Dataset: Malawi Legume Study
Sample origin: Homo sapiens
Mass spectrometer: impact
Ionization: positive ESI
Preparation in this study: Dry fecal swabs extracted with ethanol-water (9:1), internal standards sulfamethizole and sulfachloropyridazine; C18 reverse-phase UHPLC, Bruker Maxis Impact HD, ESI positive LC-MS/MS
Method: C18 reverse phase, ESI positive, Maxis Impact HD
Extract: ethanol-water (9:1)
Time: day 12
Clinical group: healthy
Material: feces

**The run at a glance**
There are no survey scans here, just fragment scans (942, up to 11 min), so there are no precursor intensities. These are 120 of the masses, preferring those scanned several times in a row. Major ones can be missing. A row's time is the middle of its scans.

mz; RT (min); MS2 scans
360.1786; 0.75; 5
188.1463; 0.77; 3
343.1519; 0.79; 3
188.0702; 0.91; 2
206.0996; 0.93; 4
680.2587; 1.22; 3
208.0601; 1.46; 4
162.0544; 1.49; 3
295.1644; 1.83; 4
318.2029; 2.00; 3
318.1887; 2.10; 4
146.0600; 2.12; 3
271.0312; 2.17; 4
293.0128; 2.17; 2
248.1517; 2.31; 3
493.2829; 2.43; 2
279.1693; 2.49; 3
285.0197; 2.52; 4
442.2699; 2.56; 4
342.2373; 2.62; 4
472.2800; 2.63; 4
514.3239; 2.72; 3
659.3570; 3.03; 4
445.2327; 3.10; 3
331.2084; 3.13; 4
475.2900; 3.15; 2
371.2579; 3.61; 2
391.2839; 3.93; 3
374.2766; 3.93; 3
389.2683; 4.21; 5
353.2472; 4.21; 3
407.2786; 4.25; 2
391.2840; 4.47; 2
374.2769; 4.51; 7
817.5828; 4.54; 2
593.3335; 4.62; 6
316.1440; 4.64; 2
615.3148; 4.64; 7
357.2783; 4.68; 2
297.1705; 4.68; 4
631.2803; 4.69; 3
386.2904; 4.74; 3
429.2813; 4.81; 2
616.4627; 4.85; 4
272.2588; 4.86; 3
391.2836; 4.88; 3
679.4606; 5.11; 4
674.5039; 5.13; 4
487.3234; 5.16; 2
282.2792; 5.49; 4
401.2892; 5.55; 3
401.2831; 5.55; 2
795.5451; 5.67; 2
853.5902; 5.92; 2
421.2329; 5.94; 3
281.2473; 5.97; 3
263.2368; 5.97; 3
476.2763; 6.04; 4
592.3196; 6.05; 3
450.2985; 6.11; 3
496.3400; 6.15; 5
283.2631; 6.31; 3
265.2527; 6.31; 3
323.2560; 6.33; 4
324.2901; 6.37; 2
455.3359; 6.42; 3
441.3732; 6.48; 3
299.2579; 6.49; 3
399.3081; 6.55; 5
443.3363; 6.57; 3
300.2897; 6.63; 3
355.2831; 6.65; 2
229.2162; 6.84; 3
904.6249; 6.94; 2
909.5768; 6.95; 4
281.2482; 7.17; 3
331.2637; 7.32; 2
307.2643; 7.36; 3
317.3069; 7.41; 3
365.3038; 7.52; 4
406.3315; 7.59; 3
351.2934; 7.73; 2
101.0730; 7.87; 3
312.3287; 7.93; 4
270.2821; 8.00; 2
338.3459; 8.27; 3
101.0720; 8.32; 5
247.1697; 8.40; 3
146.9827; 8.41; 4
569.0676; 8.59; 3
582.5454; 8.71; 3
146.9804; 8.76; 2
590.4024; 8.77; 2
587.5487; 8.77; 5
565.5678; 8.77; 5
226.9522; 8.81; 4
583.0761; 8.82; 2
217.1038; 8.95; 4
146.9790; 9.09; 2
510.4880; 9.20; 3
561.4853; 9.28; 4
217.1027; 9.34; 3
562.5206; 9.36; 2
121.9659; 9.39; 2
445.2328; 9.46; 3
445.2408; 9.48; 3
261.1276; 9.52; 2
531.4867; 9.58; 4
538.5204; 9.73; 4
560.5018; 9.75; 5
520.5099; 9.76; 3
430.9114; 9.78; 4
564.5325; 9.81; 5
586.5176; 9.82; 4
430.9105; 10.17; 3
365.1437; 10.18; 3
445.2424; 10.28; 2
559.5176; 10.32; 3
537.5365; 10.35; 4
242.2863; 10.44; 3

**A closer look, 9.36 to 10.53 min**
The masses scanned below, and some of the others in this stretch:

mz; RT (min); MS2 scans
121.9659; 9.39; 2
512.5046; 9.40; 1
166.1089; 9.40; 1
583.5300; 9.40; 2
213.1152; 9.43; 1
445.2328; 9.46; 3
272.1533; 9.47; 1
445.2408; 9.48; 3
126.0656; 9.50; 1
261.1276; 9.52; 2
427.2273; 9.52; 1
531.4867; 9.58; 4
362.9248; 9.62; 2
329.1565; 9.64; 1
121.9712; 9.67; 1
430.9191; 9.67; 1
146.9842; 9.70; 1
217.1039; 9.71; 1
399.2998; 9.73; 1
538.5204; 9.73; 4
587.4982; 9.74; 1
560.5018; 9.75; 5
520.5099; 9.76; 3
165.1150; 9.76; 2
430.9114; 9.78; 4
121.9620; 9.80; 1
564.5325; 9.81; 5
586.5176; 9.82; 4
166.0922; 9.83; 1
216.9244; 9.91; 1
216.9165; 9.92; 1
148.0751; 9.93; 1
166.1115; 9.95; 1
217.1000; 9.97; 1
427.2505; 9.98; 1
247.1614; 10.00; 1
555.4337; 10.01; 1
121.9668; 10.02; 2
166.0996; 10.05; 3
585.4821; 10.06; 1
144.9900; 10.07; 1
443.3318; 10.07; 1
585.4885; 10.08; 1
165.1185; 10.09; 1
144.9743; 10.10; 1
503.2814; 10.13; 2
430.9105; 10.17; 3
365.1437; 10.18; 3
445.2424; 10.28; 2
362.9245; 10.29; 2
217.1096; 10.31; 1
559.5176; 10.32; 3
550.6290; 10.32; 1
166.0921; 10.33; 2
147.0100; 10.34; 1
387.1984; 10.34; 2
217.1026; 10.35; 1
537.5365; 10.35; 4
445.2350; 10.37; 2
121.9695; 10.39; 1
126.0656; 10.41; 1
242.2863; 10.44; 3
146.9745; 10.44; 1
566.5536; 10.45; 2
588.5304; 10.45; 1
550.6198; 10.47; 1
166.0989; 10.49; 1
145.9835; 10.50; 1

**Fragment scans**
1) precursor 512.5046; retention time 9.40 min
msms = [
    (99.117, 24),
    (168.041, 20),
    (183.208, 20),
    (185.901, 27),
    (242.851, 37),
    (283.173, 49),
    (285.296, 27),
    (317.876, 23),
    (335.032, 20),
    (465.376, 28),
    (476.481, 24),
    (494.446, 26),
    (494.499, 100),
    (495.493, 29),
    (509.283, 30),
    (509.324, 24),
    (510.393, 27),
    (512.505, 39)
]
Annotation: Tentative composition C32H66NO3+. Much of the strong signal is not assigned to this ion.

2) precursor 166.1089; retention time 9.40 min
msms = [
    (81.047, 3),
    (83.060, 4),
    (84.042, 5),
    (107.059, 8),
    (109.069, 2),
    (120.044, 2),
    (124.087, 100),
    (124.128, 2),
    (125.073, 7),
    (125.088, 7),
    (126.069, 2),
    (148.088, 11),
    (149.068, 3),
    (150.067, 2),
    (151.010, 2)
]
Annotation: Tentative composition C7H12N5+. This scan alone may not settle the call. Confidence 0.59.
Annotated peaks:
  83.060 C4H7N2+ loss of C3H5N3
  124.087 C6H10N3+ loss of CH2N2
Candidates for C7H11N5 [M+H]+, with the chance of each:
  12% 2-(4,6-dimethylpyrimidin-2-yl)guanidine, Cc1cc(C)nc(N=C(N)N)n1
  4% 2-(2,6-dimethylpyrimidin-4-yl)guanidine, Cc1cc(N=C(N)N)nc(C)n1
  84% none of these

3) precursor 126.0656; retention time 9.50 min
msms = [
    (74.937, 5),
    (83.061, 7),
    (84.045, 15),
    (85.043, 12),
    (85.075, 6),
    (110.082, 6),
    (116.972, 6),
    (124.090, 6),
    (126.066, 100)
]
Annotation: Tentative composition C5H8N3O+.

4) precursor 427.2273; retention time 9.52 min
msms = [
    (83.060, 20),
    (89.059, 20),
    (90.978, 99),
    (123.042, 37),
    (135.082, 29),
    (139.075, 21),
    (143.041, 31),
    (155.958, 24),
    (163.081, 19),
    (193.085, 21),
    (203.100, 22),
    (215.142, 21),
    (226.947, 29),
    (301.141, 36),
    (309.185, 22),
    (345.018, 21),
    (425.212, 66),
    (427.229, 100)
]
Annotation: Low-mass fragments fit 89.059 C4H9O2+. Commonly read as 89.059 (polyethylene glycol unit), though other structures fit.

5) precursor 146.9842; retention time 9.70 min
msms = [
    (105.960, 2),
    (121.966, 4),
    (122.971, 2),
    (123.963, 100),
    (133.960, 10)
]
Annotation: Likely inorganic or metal-containing ion. Confidence 0.80.

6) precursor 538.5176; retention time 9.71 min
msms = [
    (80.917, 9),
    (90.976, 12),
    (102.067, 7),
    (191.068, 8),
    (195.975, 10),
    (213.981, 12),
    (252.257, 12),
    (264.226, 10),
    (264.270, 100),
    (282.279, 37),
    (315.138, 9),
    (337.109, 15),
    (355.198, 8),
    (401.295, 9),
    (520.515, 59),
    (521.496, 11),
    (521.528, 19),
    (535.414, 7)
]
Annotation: ceramide; Cer 18:1;O2/16:0; C34H67NO3; [M+H]+. Double-bond positions are not determined.
Annotated peaks:
  264.270 C18H34N+
  282.279 C18H36NO+
  521.496 C34H65O3+ loss of NH3

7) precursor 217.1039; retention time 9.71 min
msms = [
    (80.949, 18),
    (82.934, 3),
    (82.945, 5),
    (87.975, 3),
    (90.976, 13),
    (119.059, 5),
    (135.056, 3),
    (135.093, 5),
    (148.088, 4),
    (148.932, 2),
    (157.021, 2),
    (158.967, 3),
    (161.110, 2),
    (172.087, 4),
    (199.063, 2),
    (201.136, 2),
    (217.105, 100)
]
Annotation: Likely inorganic or metal-containing ion. This scan alone may not settle the call. Confidence 0.71.

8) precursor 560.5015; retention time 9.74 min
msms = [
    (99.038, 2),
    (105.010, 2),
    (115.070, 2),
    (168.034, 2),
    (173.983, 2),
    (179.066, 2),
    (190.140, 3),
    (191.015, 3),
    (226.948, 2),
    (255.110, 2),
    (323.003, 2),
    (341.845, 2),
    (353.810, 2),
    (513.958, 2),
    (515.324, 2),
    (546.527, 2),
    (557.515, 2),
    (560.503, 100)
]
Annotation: Elutes with scan 6, and together they fit one molecule, C34H67NO3, as [M+H]+ there and [M+Na]+ here. From this scan alone: Tentative composition C36H66NO3+. This scan alone may not settle the call.

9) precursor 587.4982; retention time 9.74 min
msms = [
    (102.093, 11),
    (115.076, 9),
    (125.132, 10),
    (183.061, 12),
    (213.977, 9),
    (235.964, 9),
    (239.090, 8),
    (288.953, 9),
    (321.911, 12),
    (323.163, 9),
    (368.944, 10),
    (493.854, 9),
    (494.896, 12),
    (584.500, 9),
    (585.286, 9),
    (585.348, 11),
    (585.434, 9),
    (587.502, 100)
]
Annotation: Tentative composition C36H68NaO4+. This ion alone may not settle the call.

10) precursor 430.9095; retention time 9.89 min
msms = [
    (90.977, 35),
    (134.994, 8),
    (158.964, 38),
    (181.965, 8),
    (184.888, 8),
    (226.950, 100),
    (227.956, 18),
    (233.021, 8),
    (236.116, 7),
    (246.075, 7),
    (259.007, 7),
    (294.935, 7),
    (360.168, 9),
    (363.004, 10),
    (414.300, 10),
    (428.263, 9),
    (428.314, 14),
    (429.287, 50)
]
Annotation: No annotation.

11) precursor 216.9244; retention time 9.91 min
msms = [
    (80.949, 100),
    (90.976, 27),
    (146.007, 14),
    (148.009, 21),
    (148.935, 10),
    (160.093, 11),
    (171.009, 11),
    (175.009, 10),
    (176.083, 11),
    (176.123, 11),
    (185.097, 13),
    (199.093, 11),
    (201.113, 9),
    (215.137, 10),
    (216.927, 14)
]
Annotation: Probably not a sample metabolite as such: salt cluster ion, C2H2O4ClNa4+. This scan alone may not settle the call. Confidence 0.92.

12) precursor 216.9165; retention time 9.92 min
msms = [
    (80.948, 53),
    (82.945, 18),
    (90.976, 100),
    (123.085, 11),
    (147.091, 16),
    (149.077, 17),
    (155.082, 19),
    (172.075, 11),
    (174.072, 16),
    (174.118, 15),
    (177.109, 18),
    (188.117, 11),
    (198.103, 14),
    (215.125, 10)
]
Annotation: Likely inorganic or metal-containing ion. This scan alone may not settle the call. Confidence 0.68.

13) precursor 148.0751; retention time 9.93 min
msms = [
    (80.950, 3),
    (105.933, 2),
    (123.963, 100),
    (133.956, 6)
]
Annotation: Tentative composition C9H10NO+. Much of the strong signal is not assigned to this ion.

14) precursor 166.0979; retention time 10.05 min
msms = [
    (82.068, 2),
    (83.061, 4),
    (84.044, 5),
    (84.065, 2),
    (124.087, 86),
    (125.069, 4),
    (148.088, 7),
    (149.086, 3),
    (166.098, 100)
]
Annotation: Likely formula C8H11N3O ([M+H]+, ion C8H12N3O+). Confidence 0.82.
Annotated peaks:
  83.061 C4H7N2+ loss of C4H5NO
  84.044 C4H6NO+ loss of C4H6N2
  124.087 C6H10N3+ loss of C2H2O
  166.098 C8H12N3O+ precursor
Candidates for C8H11N3O [M+H]+, with the chance of each:
  6% N-(2,4-diaminophenyl)acetamide, CC(=O)Nc1ccc(N)cc1N
  5% CC(=O)Nc1ccc(C)c(N)n1 (in silico)
  4% CC(=O)Nc1nc(N)ccc1C (in silico)
  4% CC(=O)Nc1cc(C)cc(N)n1 (in silico)
  81% none of these

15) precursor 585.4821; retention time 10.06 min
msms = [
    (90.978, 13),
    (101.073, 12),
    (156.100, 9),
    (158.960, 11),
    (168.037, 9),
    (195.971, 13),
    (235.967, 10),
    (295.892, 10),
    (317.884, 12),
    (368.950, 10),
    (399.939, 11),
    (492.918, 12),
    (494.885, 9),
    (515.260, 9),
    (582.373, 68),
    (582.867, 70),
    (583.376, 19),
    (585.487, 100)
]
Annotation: Tentative composition C36H66NaO4+. This scan alone may not settle the call. Much of the strong signal is not assigned to this ion.

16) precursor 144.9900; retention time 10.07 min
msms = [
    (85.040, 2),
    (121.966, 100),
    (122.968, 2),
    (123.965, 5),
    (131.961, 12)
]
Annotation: Likely inorganic or metal-containing ion. Confidence 0.80.

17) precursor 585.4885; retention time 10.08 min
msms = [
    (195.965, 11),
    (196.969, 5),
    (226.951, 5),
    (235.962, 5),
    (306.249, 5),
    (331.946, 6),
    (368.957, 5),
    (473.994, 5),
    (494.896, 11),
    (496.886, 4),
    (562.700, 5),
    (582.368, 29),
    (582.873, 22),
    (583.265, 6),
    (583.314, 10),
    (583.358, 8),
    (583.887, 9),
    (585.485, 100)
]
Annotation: Tentative composition C36H66NaO4+. This scan alone may not settle the call.

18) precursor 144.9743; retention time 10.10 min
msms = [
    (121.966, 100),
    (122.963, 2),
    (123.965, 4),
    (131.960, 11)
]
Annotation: Likely inorganic or metal-containing ion. Confidence 0.80.

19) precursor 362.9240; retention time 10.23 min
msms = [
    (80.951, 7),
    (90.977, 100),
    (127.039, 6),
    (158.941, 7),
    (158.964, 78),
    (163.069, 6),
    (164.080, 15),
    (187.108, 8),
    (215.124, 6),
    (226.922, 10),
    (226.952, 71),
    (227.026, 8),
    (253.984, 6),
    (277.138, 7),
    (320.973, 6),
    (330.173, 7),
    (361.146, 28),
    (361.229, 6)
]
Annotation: Likely salt cluster ion. Confidence 0.80.

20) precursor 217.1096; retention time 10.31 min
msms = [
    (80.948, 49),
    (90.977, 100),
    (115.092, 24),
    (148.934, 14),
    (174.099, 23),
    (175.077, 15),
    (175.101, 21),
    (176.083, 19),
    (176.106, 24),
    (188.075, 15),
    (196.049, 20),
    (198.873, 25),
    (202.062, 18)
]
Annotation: Likely inorganic or metal-containing ion. This scan alone may not settle the call. Confidence 0.68.

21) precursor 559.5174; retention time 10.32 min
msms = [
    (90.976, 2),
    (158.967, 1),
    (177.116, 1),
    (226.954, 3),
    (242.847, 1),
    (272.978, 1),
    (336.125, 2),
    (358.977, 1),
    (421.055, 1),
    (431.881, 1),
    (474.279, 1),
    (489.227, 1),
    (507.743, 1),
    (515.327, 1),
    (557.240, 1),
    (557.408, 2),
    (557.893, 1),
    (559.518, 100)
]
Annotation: Tentative composition C34H68N2NaO2+. This ion alone may not settle the call.

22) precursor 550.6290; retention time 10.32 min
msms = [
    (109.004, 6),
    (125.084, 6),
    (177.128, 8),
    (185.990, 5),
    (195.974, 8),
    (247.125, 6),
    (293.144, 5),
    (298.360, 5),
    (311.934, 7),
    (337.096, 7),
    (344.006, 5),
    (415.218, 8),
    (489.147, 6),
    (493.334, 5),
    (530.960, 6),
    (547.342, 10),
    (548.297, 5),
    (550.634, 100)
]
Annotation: Tentative composition C38H80N+.

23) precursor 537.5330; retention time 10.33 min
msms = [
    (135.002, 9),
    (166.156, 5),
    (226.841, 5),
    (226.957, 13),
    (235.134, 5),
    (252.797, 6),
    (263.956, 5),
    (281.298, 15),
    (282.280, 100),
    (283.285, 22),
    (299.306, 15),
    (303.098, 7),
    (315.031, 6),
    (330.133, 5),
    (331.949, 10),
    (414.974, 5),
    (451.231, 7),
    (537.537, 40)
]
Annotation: [M+H]+ of C34H68N2O2; a weak lead is N-[2-(hexadecanoylamino)ethyl]hexadecanamide, CCCCCCCCCCCCCCCC(=O)NCCNC(=O)CCCCCCCCCCCCCCC or something close to it. Confidence 0.59. Likely class: Fatty Acyls. This scan alone may not settle the call.
Annotated peaks:
  282.280 C18H36NO+
  299.306 C18H39N2O+
  537.537 C34H69N2O2+ precursor

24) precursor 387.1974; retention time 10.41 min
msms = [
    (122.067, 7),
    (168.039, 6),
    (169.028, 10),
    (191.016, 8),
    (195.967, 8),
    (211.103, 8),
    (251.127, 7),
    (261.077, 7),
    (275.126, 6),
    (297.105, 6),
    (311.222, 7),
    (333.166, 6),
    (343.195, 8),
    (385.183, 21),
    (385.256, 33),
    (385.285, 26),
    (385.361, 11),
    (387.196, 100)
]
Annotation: Losses from the precursor: 3 H2O to 333.166. Low-mass fragments fit 168.039 C6H6N3O3+.

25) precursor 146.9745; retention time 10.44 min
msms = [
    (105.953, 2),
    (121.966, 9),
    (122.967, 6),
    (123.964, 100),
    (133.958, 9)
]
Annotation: Likely inorganic or metal-containing ion. Confidence 0.80.

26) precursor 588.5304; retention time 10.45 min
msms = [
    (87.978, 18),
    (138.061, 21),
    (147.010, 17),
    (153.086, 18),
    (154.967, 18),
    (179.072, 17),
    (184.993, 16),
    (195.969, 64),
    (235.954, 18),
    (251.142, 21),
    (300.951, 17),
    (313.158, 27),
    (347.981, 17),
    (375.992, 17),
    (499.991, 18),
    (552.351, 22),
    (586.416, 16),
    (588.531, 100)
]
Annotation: Tentative composition C38H70NO3+. This scan alone may not settle the call.

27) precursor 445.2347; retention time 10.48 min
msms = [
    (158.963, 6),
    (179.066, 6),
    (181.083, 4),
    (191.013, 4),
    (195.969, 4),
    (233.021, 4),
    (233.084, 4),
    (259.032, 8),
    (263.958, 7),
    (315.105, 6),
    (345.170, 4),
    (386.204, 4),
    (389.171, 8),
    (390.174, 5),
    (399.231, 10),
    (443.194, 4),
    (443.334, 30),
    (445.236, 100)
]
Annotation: Losses from the precursor: CH2O2 to 399.231, C4H8 to 389.171.

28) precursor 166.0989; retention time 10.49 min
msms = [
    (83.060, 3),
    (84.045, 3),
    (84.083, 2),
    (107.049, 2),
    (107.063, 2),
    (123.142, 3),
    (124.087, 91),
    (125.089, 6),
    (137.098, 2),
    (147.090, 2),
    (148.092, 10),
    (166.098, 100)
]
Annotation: Tentative composition C8H12N3O+. This scan alone may not settle the call. Confidence 0.51.
Annotated peaks:
  124.087 C6H10N3+ loss of C2H2O
  166.098 C8H12N3O+ precursor

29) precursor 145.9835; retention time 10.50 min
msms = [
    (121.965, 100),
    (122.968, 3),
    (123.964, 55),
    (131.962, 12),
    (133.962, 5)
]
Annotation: Likely inorganic or metal-containing ion. Confidence 0.80.

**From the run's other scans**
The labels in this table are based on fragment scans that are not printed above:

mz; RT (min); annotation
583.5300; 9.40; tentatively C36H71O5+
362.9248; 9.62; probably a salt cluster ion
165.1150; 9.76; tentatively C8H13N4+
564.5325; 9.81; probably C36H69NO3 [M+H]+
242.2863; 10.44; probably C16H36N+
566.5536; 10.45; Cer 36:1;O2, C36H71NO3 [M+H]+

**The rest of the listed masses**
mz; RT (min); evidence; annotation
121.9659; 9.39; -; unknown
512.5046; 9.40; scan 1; tentatively C32H66NO3+ (the spectrum may be mixed)
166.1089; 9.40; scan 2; tentatively C7H12N5+
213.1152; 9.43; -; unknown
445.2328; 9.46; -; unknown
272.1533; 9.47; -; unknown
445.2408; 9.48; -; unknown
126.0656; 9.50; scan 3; tentatively C5H8N3O+
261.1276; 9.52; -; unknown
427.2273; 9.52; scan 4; unknown
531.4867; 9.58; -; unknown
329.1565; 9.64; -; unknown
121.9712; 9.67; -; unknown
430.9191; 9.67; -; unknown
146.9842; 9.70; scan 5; probably an inorganic or metal-containing ion
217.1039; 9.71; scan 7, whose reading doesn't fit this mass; unknown
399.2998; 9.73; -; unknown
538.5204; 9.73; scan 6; Cer 18:1;O2/16:0, C34H67NO3 [M+H]+
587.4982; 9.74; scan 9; tentatively C36H68NaO4+
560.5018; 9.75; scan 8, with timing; tentatively C36H66NO3+, though it may just be [M+Na]+ of the molecule that gives 538.5204 (Cer 18:1;O2/16:0)
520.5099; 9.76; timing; probably [M+H-H2O]+ of the molecule that gives 538.5204 (Cer 18:1;O2/16:0)
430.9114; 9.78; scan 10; unknown
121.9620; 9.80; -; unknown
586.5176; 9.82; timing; probably [M+Na]+ of the molecule that gives 564.5325 (C36H69NO3)
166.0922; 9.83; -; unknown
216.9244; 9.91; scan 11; probably a salt cluster ion
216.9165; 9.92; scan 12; probably an inorganic or metal-containing ion
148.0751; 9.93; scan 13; tentatively C9H10NO+ (the spectrum may be mixed)
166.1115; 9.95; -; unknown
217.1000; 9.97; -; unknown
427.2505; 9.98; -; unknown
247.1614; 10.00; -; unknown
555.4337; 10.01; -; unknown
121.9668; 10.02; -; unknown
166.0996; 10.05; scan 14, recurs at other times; probably C8H11N3O [M+H]+ (perhaps background, or a peak's tail)
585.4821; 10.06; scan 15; tentatively C36H66NaO4+ (the spectrum may be mixed)
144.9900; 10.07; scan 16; probably an inorganic or metal-containing ion
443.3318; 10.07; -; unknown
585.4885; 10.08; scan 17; tentatively C36H66NaO4+
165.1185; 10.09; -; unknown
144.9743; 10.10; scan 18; probably an inorganic or metal-containing ion
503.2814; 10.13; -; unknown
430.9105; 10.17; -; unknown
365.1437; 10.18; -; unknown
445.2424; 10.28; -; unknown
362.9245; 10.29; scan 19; probably a salt cluster ion
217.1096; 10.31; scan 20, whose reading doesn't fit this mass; unknown
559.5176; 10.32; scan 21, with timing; probably [M+Na]+ of the molecule that gives 537.5365 (tentatively N-[2-(hexadecanoylamino)ethyl]hexadecanamide or an isomer), usually a lab contaminant
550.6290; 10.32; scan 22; tentatively C38H80N+
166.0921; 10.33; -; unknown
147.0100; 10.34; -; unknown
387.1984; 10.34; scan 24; unknown
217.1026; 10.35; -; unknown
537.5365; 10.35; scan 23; tentatively N-[2-(hexadecanoylamino)ethyl]hexadecanamide or an isomer, C34H68N2O2 [M+H]+, usually a lab contaminant
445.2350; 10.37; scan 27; unknown
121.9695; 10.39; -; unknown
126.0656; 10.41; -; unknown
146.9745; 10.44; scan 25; probably an inorganic or metal-containing ion
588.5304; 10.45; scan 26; tentatively C38H70NO3+
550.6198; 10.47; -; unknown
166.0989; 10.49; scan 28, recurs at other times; tentatively C8H12N3O+ (perhaps background, or a peak's tail)
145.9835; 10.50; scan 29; probably an inorganic or metal-containing ion

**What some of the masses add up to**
- At 9.73 min, 2 masses probably come from one molecule, Cer 18:1;O2/16:0 (C34H67NO3): 538.5204 [M+H]+ and 520.5099 [M+H-H2O]+.
- At 9.81 min, 2 masses probably come from one molecule, C36H69NO3: 564.5325 [M+H]+ and 586.5176 [M+Na]+.
- At 10.35 min, 2 masses probably come from one molecule, tentatively N-[2-(hexadecanoylamino)ethyl]hexadecanamide or an isomer (C34H68N2O2), usually a lab contaminant: 537.5365 [M+H]+ and 559.5176 [M+Na]+.